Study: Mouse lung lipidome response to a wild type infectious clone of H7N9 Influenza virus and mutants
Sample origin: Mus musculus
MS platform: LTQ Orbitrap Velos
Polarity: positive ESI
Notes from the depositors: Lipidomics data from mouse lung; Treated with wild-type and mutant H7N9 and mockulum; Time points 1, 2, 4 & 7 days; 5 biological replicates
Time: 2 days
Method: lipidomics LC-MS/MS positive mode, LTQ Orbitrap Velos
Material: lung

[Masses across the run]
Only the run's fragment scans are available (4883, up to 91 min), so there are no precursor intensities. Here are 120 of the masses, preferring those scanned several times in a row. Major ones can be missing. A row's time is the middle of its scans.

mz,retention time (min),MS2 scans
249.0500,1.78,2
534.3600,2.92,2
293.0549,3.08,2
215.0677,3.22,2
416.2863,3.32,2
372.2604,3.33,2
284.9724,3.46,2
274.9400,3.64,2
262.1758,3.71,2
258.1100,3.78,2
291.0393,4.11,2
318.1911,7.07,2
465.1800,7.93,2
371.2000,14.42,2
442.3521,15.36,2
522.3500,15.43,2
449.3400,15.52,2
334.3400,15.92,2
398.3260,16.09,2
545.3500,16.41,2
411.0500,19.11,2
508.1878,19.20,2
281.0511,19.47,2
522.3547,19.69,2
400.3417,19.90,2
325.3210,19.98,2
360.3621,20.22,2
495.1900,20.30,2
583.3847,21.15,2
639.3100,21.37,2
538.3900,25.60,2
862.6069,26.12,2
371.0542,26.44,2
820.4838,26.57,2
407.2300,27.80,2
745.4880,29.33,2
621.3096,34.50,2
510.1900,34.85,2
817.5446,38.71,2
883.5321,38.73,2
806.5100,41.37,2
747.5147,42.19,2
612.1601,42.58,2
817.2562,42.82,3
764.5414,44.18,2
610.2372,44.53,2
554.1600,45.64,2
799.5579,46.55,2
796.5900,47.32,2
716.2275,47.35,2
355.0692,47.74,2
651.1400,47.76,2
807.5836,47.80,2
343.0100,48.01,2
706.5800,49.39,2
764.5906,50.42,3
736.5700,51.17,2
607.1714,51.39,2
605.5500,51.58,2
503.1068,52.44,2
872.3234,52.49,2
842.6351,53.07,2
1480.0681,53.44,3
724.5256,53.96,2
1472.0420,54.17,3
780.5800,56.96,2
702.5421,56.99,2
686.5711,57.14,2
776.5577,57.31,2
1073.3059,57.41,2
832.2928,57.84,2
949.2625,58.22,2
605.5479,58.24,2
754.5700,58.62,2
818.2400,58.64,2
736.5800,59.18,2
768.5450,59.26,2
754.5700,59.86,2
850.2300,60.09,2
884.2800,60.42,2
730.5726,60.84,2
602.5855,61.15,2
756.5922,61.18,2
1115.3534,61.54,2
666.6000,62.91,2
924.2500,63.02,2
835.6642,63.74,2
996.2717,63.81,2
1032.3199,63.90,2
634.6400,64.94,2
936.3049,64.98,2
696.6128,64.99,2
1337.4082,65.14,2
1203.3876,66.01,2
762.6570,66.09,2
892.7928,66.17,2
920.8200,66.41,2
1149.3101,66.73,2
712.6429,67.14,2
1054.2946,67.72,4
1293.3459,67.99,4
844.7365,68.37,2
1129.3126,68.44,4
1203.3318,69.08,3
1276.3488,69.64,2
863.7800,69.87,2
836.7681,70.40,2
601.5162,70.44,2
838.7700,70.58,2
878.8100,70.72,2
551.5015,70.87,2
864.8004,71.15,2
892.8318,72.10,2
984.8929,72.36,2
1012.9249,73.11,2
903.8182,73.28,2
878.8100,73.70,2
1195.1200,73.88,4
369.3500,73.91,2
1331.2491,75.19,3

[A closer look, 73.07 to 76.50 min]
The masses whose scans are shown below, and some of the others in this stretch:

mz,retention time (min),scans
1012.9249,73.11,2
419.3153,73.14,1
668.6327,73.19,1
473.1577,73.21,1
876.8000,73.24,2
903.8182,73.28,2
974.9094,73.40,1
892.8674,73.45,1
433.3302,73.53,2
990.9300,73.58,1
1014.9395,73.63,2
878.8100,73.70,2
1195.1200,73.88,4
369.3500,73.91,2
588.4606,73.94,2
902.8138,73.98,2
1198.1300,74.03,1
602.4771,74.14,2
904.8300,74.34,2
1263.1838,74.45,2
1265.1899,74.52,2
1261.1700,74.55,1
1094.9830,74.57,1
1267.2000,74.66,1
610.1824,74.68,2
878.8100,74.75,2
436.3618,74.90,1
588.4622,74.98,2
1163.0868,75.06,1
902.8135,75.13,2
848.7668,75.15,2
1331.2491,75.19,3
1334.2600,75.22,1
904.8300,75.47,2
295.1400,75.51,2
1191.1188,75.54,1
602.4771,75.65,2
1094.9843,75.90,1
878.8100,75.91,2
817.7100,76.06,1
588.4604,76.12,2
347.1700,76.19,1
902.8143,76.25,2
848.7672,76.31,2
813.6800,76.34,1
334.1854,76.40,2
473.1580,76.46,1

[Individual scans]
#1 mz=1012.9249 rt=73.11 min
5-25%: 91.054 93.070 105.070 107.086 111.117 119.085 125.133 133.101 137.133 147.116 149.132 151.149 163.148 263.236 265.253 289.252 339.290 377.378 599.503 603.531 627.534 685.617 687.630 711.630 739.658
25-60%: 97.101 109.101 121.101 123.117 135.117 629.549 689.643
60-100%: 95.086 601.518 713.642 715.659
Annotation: [M+NH4]+ of TG 62:4, C65H118O6 (rule-based lipid annotation).

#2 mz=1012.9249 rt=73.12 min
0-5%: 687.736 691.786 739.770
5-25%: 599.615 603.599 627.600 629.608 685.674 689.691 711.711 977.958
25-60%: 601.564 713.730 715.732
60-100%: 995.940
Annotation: Tentative composition C65H122NO6+.

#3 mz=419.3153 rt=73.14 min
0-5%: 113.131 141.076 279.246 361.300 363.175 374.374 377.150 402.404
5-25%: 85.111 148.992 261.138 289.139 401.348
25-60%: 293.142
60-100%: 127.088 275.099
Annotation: Ion formula C26H43O4+; adduct and structure open. A better scan would help confirm this. Much of the strong signal is not assigned to this ion.

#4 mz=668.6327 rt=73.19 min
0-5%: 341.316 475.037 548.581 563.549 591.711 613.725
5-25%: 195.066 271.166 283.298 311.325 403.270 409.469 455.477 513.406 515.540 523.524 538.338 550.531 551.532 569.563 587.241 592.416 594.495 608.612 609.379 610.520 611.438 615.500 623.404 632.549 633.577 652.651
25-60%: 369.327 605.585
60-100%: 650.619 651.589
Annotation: Tentative composition C45H82NO2+. A better scan would help confirm this.

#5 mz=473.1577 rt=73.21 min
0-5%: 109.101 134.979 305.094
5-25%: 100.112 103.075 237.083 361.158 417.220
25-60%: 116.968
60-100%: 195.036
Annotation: Small ions: 103.075 C5H11O2+, 100.112 C6H14N+.

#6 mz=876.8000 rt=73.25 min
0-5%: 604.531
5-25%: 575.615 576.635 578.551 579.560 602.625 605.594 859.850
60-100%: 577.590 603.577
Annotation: Ion C55H106NO6+, likely [M+NH4]+ of C55H102O6; structure open. Likely class: Glycerolipids. A better scan would help confirm this.

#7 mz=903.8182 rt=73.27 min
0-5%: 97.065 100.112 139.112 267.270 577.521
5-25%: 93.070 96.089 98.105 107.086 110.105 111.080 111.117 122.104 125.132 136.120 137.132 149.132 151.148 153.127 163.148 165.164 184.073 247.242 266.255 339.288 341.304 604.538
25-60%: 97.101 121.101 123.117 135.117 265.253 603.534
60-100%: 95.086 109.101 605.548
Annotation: Tentative composition C57H108NO6+.

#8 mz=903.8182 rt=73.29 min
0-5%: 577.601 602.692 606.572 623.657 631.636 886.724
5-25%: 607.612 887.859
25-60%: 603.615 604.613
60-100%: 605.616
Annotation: Tentative composition C57H108NO6+. What was isolated is the M+1 isotope of that ion.

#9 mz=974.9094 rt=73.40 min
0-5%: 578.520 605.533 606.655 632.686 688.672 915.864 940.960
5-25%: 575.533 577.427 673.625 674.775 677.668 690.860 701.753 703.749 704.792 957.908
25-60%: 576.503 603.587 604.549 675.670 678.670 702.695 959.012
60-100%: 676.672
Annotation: Tentative composition C62H120NO6+.

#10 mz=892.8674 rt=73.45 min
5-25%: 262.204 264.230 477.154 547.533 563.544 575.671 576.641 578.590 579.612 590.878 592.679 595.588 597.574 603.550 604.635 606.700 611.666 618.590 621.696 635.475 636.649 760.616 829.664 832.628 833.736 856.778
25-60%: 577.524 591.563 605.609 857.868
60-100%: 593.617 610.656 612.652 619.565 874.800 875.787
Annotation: Tentative composition C57H114NO5+.

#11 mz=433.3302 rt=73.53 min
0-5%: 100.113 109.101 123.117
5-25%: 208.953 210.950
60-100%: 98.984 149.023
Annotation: Tentative composition C27H45O4+. Much of the strong signal is not assigned to this ion.

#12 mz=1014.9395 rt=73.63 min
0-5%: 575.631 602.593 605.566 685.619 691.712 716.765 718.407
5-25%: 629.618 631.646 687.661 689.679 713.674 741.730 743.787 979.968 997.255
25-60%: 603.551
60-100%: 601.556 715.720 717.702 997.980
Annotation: Ion formula C65H124NO6+; adduct and structure open.

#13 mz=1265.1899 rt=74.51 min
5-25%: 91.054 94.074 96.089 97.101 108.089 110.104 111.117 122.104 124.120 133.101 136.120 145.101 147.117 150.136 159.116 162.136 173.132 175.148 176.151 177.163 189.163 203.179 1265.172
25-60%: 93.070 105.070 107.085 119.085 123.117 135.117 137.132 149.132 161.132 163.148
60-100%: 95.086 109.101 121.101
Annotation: Small ions: 135.117 C10H15+, 121.101 C9H13+, 109.101 C8H13+, 107.085 C8H11+, 95.086 C7H11+.

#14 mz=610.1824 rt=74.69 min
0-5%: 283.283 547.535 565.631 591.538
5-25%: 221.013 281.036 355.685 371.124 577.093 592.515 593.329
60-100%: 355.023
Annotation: Likely siloxane background ion. A better scan would help confirm this.

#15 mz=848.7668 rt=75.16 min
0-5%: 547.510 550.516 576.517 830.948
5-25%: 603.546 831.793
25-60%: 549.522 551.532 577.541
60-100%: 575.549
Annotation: Tentative composition C53H102NO6+.

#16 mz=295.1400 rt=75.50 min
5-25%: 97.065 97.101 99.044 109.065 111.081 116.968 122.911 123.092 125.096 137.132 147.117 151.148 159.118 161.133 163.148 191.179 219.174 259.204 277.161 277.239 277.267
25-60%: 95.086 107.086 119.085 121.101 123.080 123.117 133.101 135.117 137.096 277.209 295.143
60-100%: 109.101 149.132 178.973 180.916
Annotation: Small ions: 149.132 C11H17+, 123.117 C9H15+, 123.080 C8H11O+, 109.101 C8H13+, 95.086 C7H11+.

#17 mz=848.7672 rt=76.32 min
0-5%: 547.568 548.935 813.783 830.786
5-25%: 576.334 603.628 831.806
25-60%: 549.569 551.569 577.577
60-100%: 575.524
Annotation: Tentative composition C53H102NO6+.

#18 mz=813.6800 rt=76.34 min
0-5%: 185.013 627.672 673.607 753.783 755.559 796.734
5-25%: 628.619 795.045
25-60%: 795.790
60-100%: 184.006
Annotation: Tentative composition C47H94N2O6P+. A better scan would help confirm this.

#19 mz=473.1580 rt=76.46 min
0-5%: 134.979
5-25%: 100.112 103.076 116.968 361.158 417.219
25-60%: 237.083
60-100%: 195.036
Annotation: Small ions: 103.076 C5H11O2+, 100.112 C6H14N+.

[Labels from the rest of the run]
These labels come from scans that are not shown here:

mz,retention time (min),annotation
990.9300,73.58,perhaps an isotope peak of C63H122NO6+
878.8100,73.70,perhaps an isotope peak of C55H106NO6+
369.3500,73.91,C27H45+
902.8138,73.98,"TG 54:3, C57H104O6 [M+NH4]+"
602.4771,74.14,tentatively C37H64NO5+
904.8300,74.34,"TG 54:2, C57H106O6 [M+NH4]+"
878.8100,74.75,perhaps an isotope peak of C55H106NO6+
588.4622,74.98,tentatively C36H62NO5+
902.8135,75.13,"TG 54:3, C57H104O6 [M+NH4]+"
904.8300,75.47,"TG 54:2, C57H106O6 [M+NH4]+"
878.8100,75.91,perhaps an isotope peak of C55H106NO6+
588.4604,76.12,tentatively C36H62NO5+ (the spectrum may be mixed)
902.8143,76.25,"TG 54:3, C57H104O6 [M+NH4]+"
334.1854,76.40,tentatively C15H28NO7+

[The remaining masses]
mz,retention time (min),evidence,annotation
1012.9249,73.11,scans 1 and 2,"TG 62:4, C65H118O6 [M+NH4]+"
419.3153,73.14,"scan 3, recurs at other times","probably C26H43O4+ (the spectrum may be mixed) (perhaps background, or a peak's tail)"
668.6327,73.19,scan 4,tentatively C45H82NO2+
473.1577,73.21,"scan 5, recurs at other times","unknown (perhaps background, or a peak's tail)"
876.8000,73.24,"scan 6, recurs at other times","probably C55H102O6 [M+NH4]+ (perhaps background, or a peak's tail)"
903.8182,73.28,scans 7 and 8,perhaps an isotope peak of C57H108NO6+
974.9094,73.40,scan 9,tentatively C62H120NO6+
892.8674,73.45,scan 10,tentatively C57H114NO5+
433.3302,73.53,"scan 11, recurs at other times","tentatively C27H45O4+ (the spectrum may be mixed) (perhaps background, or a peak's tail)"
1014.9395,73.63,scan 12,C65H124NO6+
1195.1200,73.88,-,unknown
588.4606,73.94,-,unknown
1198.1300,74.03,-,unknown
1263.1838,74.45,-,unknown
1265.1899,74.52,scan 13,unknown
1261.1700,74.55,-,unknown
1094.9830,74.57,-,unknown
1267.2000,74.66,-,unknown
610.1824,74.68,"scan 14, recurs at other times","probably a siloxane background ion (perhaps background, or a peak's tail)"
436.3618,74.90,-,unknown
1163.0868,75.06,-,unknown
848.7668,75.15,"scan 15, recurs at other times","tentatively C53H102NO6+ (perhaps background, or a peak's tail)"
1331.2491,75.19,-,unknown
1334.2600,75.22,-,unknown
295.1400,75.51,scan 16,unknown
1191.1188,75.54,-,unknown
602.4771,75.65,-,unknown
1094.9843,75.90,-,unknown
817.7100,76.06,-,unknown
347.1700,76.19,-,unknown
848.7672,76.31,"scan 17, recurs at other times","tentatively C53H102NO6+ (perhaps background, or a peak's tail)"
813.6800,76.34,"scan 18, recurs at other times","tentatively C47H94N2O6P+ (perhaps background, or a peak's tail)"
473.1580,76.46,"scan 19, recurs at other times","unknown (perhaps background, or a peak's tail)"